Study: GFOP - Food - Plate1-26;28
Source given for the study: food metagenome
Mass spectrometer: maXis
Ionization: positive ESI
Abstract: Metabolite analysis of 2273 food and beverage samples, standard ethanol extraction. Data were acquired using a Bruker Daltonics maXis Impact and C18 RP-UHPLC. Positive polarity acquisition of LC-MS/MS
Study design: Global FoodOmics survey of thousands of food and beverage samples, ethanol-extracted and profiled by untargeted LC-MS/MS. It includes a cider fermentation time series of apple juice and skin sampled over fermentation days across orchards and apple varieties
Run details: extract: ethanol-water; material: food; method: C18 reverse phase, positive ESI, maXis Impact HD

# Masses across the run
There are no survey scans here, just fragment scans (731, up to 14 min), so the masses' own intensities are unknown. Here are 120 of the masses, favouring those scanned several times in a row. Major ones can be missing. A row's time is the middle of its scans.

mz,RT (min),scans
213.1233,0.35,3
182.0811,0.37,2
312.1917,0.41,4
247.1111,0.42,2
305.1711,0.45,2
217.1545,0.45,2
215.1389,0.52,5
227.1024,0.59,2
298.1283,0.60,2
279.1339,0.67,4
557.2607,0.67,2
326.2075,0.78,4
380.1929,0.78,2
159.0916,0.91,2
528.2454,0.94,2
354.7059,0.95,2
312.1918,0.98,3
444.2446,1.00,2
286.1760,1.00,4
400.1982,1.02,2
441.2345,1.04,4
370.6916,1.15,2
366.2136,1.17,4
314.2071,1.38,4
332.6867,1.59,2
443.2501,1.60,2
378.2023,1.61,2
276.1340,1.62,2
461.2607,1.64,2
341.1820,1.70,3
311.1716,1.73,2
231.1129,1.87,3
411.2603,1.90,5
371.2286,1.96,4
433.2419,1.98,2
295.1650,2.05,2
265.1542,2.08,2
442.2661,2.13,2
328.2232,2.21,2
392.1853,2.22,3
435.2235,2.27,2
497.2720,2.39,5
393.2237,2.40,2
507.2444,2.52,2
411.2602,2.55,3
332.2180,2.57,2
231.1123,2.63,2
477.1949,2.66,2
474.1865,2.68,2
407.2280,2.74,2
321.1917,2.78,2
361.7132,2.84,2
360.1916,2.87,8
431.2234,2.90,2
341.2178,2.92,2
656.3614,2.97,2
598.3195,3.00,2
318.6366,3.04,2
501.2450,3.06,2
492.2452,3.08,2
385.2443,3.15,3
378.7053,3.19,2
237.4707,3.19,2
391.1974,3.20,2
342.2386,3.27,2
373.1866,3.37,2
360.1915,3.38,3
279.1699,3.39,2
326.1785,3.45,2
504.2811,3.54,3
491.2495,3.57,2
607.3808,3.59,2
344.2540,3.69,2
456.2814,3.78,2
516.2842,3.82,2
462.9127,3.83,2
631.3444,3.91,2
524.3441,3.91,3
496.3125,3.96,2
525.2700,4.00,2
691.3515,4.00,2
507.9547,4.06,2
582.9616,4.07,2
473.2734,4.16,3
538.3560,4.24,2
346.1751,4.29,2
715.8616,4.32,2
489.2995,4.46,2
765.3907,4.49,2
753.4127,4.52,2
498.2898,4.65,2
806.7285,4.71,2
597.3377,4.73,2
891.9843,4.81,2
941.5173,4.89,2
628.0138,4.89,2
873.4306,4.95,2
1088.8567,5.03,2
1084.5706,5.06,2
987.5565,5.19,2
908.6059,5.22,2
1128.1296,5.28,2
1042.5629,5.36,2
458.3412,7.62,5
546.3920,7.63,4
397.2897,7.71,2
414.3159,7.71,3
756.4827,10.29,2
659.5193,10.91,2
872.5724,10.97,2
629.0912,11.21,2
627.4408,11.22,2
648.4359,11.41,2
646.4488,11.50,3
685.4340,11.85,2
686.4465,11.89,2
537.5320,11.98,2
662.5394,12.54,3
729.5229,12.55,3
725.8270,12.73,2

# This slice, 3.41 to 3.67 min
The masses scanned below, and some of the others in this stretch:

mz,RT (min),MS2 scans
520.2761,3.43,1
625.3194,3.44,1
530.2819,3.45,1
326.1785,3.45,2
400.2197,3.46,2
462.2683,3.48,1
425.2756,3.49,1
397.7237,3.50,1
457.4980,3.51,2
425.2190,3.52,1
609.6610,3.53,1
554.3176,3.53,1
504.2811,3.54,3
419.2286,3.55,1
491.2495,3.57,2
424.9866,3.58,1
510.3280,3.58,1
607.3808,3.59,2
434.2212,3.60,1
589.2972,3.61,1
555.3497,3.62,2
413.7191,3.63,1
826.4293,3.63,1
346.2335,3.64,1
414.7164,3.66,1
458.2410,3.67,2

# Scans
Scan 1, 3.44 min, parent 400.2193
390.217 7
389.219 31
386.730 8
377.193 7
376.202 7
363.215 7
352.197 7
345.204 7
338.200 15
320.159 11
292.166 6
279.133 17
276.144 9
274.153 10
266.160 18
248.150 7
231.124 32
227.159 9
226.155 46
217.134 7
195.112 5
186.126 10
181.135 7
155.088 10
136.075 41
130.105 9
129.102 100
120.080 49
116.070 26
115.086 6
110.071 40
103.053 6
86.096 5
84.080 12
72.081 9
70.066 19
Best ion formula, uncertain: C17H30N5O6+. This spectrum alone may not be enough to confirm it.
Fragment ions:
m/z 70.066 C4H8N+
m/z 72.081 C4H10N+
m/z 84.080 C5H10N+
m/z 86.096 C5H12N+
m/z 110.071 C5H8N3+
m/z 115.086 C5H11N2O+
m/z 116.070 C5H10NO2+
m/z 120.080 C8H10N+
m/z 129.102 C6H13N2O+
m/z 136.075 C8H10NO+
m/z 195.112 C10H15N2O2+
m/z 217.134 C13H17N2O+
m/z 226.155 C11H20N3O2+
m/z 231.124 C14H17NO2+•
m/z 248.150 C12H18N5O+
m/z 276.144 C12H22NO6+
m/z 279.133 C14H19N2O4+
m/z 292.166 C15H22N3O3+
m/z 320.159 C16H22N3O4+
m/z 352.197 C16H26N5O4+ (loss of CH4O2)

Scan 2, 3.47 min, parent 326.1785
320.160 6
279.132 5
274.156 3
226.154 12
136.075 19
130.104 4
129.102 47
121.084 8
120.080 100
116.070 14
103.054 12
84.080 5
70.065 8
Low-mass fragments fit 129.102 C6H13N2O+, 120.080 C8H10N+, 116.070 C5H10NO2+, 103.054 C8H7+, 84.080 C5H10N+, 70.065 C4H8N+. Possible markers: 120.080 (phenylalanine immonium). Formula: undetermined. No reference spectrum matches.

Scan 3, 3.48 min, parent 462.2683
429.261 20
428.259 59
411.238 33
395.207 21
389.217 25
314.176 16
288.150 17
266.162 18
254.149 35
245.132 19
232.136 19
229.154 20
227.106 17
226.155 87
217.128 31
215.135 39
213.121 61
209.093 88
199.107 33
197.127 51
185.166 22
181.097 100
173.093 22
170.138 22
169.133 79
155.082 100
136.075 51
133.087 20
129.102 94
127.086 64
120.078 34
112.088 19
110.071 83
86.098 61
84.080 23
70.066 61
Low-mass fragments fit 169.133 C9H17N2O+, 155.082 C7H11N2O2+, 136.075 C8H10NO+, 129.102 C6H13N2O+, 110.071 C5H8N3+. Possible markers: 136.075 (tyrosine immonium), 110.071 (histidine immonium). Formula: undetermined. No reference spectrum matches.

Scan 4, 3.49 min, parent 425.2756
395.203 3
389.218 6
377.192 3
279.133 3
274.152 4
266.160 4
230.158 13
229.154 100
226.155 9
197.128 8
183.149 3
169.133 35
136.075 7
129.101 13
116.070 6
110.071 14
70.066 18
Likely formula C21H36N4O5 ([M+H]+, ion C21H37N4O5+).
Structure candidates for C21H36N4O5 [M+H]+, most likely first:
CCC(C)C(NC(=O)C1CCCN1C(=O)C(NC(=O)C1CCCN1)C(C)C)C(=O)O (in silico) (0.08)
CC(C)CC(NC(=O)C1CCCN1C(=O)C(NC(=O)C1CCCN1)C(C)C)C(=O)O (in silico) (0.04)
something else (0.88)
Fragment ions:
m/z 70.066 C4H8N+
m/z 110.071 C5H8N3+
m/z 116.070 C5H10NO2+
m/z 129.101 C6H13N2O+
m/z 136.075 C8H10NO+
m/z 169.133 C9H17N2O+
m/z 197.128 C10H17N2O2+
m/z 226.155 C11H20N3O2+
m/z 229.154 C11H21N2O3+

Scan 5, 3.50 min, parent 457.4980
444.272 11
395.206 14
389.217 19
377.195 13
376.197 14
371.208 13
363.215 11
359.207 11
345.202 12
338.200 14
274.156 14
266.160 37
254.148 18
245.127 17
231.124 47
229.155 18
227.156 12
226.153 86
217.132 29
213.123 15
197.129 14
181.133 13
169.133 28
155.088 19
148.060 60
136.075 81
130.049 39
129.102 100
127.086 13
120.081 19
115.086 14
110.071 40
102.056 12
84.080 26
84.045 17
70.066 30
Low-mass fragments fit 130.049 C5H8NO3+, 129.102 C6H13N2O+, 120.081 C8H10N+, 115.086 C5H11N2O+, 110.071 C5H8N3+, 84.080 C5H10N+, 84.045 C4H6NO+. Possible markers: 120.081 (phenylalanine immonium), 110.071 (histidine immonium), 84.080 (lysine or pipecolate immonium). Formula: undetermined. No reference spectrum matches.

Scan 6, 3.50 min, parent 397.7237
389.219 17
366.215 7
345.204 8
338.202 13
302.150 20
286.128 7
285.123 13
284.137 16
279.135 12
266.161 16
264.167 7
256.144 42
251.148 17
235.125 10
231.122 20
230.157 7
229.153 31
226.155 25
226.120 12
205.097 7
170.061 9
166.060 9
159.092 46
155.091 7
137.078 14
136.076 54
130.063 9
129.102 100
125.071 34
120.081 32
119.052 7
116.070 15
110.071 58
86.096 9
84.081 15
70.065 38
Low-mass fragments fit 136.076 C8H10NO+, 129.102 C6H13N2O+, 125.071 C6H9N2O+, 120.081 C8H10N+, 116.070 C5H10NO2+, 110.071 C5H8N3+, 86.096 C5H12N+, 70.065 C4H8N+. Possible markers: 136.076 (tyrosine immonium), 120.081 (phenylalanine immonium), 110.071 (histidine immonium). Formula: undetermined. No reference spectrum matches.

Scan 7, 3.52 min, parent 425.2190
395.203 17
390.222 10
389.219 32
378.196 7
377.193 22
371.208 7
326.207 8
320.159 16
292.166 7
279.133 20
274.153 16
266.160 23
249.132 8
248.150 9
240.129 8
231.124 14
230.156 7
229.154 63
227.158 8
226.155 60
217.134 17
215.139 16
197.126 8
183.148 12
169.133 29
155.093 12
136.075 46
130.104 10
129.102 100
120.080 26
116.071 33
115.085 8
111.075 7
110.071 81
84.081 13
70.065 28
Low-mass fragments fit 136.075 C8H10NO+, 129.102 C6H13N2O+, 120.080 C8H10N+, 116.071 C5H10NO2+, 110.071 C5H8N3+, 84.081 C5H10N+, 70.065 C4H8N+. Possible markers: 136.075 (tyrosine immonium), 120.080 (phenylalanine immonium), 110.071 (histidine immonium). Formula: undetermined. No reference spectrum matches.

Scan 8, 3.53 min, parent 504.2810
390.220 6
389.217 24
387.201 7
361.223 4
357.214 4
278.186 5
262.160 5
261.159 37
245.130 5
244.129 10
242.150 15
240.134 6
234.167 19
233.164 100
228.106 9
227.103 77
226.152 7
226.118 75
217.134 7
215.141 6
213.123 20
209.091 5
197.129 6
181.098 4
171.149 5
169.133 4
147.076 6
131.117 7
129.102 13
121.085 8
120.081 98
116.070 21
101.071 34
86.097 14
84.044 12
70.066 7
Likely formula C25H37N5O6 ([M+H]+, ion C25H38N5O6+).
Structure candidates for C25H37N5O6 [M+H]+, most likely first:
CC(C)CC(NC(=O)C(N)Cc1ccccc1)C(=O)NC(CCC(N)=O)C(=O)N1CCCC1C(=O)O (in silico) (0.19)
something else (0.81)
Fragment ions:
m/z 70.066 C4H8N+
m/z 84.044 C4H6NO+
m/z 86.097 C5H12N+
m/z 101.071 C4H9N2O+
m/z 116.070 C5H10NO2+
m/z 120.081 C8H10N+
m/z 129.102 C6H13N2O+
m/z 131.117 C6H15N2O+
m/z 147.076 C5H11N2O3+
m/z 169.133 C9H17N2O+
m/z 171.149 C9H19N2O+
m/z 197.129 C10H17N2O2+
m/z 209.091 C10H13N2O3+
m/z 213.123 C10H17N2O3+
m/z 226.118 C10H16N3O3+
m/z 227.103 C10H15N2O4+
m/z 233.164 C14H21N2O+
m/z 240.134 C11H18N3O3+
m/z 242.150 C11H20N3O3+
m/z 244.129 C10H18N3O4+
m/z 261.159 C15H21N2O2+
m/z 278.186 C15H24N3O2+
m/z 357.214 C16H29N4O5+
m/z 387.201 C20H27N4O4+
m/z 389.217 C20H29N4O4+

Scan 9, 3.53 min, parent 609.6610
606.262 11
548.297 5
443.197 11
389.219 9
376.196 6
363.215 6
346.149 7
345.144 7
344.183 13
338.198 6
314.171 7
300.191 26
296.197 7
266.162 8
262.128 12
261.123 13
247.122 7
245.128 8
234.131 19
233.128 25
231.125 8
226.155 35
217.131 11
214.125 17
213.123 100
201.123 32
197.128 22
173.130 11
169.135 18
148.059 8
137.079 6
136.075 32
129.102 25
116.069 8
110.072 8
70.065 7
Low-mass fragments fit 129.102 C6H13N2O+, 70.065 C4H8N+. Formula: undetermined. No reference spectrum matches.

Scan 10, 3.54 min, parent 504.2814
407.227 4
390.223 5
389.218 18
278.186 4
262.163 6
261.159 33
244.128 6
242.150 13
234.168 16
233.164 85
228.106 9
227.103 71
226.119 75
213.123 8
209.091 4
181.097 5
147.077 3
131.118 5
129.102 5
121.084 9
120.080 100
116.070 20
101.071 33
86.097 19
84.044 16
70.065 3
Likely formula C25H37N5O6 ([M+H]+, ion C25H38N5O6+).
Structure candidates for C25H37N5O6 [M+H]+, most likely first:
CC(C)CC(NC(=O)C(N)Cc1ccccc1)C(=O)NC(CCC(N)=O)C(=O)N1CCCC1C(=O)O (in silico) (0.19)
something else (0.81)
Fragment ions:
m/z 84.044 C4H6NO+
m/z 86.097 C5H12N+
m/z 101.071 C4H9N2O+
m/z 116.070 C5H10NO2+
m/z 120.080 C8H10N+
m/z 129.102 C6H13N2O+
m/z 131.118 C6H15N2O+
m/z 181.097 C9H13N2O2+
m/z 213.123 C10H17N2O3+
m/z 226.119 C10H16N3O3+
m/z 227.103 C10H15N2O4+
m/z 233.164 C14H21N2O+
m/z 242.150 C11H20N3O3+
m/z 244.128 C10H18N3O4+
m/z 261.159 C15H21N2O2+
m/z 389.218 C20H29N4O4+
m/z 407.227 C20H31N4O5+ (loss of C5H7NO)

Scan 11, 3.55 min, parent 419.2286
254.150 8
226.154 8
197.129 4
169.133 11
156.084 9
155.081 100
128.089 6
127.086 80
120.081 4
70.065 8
Likely formula C21H30N4O5 ([M+H]+, ion C21H31N4O5+). Likely class: Polypeptides.
Structure candidates for C21H30N4O5 [M+H]+, most likely first:
CC(C)C(NC(=O)C1CCCN1C(=O)CN)C(=O)NC(Cc1ccccc1)C(=O)O (in silico) (0.16)
something else (0.84)
Fragment ions:
m/z 70.065 C4H8N+
m/z 120.081 C8H10N+
m/z 127.086 C6H11N2O+
m/z 155.081 C7H11N2O2+
m/z 169.133 C9H17N2O+
m/z 197.129 C10H17N2O2+
m/z 226.154 C11H20N3O2+
m/z 254.150 C12H20N3O3+

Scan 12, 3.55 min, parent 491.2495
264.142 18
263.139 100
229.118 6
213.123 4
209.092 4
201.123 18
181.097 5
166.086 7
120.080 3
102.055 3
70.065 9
The ion is C24H35N4O7+.
Fragment ions:
m/z 70.065 C4H8N+
m/z 166.086 C9H12NO2+
m/z 181.097 C9H13N2O2+
m/z 201.123 C9H17N2O3+
m/z 209.092 C10H13N2O3+
m/z 213.123 C10H17N2O3+
m/z 229.118 C10H17N2O4+
m/z 263.139 C14H19N2O3+

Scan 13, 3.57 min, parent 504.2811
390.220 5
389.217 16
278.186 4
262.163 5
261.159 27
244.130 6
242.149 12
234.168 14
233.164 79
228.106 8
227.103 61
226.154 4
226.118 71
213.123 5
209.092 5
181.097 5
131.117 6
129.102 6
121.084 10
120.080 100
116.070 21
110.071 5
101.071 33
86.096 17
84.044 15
Likely formula C25H37N5O6 ([M+H]+, ion C25H38N5O6+). Likely class: Carboxylic acids and derivatives.
Structure candidates for C25H37N5O6 [M+H]+, most likely first:
CC(C)CC(NC(=O)C(N)Cc1ccccc1)C(=O)NC(CCC(N)=O)C(=O)N1CCCC1C(=O)O (in silico) (0.19)
something else (0.81)
Fragment ions:
m/z 84.044 C4H6NO+
m/z 86.096 C5H12N+
m/z 101.071 C4H9N2O+
m/z 110.071 C5H8N3+
m/z 116.070 C5H10NO2+
m/z 120.080 C8H10N+
m/z 129.102 C6H13N2O+
m/z 131.117 C6H15N2O+
m/z 181.097 C9H13N2O2+
m/z 209.092 C10H13N2O3+
m/z 213.123 C10H17N2O3+
m/z 226.118 C10H16N3O3+
m/z 226.154 C11H20N3O2+
m/z 227.103 C10H15N2O4+
m/z 233.164 C14H21N2O+
m/z 242.149 C11H20N3O3+
m/z 261.159 C15H21N2O2+
m/z 389.217 C20H29N4O4+

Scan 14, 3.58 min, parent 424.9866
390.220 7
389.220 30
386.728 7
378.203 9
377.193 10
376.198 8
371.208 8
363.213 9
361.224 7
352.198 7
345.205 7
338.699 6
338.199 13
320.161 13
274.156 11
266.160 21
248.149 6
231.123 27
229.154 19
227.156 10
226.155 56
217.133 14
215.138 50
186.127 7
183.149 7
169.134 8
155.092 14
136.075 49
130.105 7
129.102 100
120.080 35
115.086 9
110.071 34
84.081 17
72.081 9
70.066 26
Low-mass fragments fit 169.134 C9H17N2O+, 155.092 C6H11N4O+, 136.075 C8H10NO+, 129.102 C6H13N2O+, 120.080 C8H10N+, 115.086 C5H11N2O+, 110.071 C5H8N3+, 84.081 C5H10N+, 72.081 C4H10N+, 70.066 C4H8N+. Possible markers: 136.075 (tyrosine immonium), 120.080 (phenylalanine immonium), 110.071 (histidine immonium). Formula: undetermined. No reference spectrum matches.

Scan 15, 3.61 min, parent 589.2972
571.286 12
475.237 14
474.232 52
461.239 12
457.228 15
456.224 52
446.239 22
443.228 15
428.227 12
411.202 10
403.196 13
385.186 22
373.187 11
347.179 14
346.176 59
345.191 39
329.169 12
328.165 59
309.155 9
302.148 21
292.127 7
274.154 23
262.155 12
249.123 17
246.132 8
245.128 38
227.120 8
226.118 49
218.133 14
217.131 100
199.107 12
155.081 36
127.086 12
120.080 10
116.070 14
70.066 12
Neutral losses: H2O to 571.286. Low-mass fragments fit 155.081 C7H11N2O2+, 120.080 C8H10N+, 70.066 C4H8N+. Tentative formulas, best first: C28H41N6O8+, score 0.32. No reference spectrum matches.

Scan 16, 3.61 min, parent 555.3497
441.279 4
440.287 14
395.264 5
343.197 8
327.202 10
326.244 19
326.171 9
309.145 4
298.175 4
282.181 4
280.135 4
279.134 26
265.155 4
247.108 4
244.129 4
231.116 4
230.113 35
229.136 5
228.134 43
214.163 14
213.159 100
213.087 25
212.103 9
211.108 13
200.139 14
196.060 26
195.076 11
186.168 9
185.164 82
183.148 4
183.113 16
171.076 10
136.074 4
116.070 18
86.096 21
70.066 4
Likely formula C26H46N6O7 ([M+H]+, ion C26H47N6O7+). Likely class: Polypeptides.
Fragment ions:
m/z 70.066 C4H8N+
m/z 86.096 C5H12N+
m/z 116.070 C5H10NO2+
m/z 171.076 C7H11N2O3+
m/z 183.113 C9H15N2O2+
m/z 185.164 C10H21N2O+
m/z 195.076 C9H11N2O3+
m/z 196.060 C9H10NO4+
m/z 200.139 C9H18N3O2+
m/z 211.108 C10H15N2O3+
m/z 212.103 C9H14N3O3+
m/z 213.087 C9H13N2O4+
m/z 213.159 C11H21N2O2+
m/z 228.134 C10H18N3O3+
m/z 230.113 C9H16N3O4+
m/z 244.129 C10H18N3O4+
m/z 279.134 C14H19N2O4+
m/z 282.181 C14H24N3O3+
m/z 309.145 C15H21N2O5+
m/z 326.171 C15H24N3O5+
m/z 326.244 C17H32N3O3+
m/z 327.202 C15H27N4O4+
m/z 343.197 C15H27N4O5+
m/z 395.264 C20H35N4O4+
m/z 440.287 C21H38N5O5+

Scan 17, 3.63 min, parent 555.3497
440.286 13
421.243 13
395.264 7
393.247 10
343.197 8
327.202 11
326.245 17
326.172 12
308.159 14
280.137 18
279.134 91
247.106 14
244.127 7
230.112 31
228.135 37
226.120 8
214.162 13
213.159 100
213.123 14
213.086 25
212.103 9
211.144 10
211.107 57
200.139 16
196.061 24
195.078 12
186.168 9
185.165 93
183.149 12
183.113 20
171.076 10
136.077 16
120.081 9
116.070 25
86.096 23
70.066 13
Likely formula C26H46N6O7 ([M+H]+, ion C26H47N6O7+).
Fragment ions:
m/z 86.096 C5H12N+
m/z 116.070 C5H10NO2+
m/z 120.081 C8H10N+
m/z 171.076 C7H11N2O3+
m/z 183.113 C9H15N2O2+
m/z 183.149 C10H19N2O+
m/z 185.165 C10H21N2O+
m/z 200.139 C9H18N3O2+
m/z 211.107 C10H15N2O3+
m/z 211.144 C11H19N2O2+
m/z 212.103 C9H14N3O3+
m/z 213.086 C9H13N2O4+
m/z 213.123 C10H17N2O3+
m/z 213.159 C11H21N2O2+
m/z 228.135 C10H18N3O3+
m/z 230.112 C7H14N6O3+•
m/z 247.106 C13H15N2O3+
m/z 279.134 C14H19N2O4+
m/z 308.159 C15H22N3O4+
m/z 327.202 C15H27N4O4+
m/z 343.197 C15H27N4O5+
m/z 395.264 C20H35N4O4+
m/z 421.243 C21H33N4O5+
m/z 440.286 C21H38N5O5+

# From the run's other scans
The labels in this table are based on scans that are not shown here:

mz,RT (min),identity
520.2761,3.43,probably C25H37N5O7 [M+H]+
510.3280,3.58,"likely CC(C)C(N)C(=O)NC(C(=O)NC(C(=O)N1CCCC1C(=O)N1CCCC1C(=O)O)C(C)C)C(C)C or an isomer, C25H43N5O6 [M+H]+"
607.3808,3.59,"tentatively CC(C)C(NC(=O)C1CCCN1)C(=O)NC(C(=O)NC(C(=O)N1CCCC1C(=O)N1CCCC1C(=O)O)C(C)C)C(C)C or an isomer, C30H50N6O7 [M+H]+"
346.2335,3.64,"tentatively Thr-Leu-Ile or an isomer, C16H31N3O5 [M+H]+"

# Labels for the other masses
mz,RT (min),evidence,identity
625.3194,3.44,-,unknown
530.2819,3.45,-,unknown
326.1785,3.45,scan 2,unknown
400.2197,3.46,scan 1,tentatively C17H30N5O6+
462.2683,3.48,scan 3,unknown
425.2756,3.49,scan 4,probably C21H36N4O5 [M+H]+
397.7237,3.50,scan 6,unknown
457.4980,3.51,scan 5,unknown
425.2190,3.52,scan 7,unknown
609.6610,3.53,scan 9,unknown
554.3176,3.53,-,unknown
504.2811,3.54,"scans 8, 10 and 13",probably C25H37N5O6 [M+H]+
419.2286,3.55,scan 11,probably C21H30N4O5 [M+H]+
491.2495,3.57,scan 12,C24H35N4O7+
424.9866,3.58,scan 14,unknown
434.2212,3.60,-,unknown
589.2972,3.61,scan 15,unknown
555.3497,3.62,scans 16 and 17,probably C26H46N6O7 [M+H]+
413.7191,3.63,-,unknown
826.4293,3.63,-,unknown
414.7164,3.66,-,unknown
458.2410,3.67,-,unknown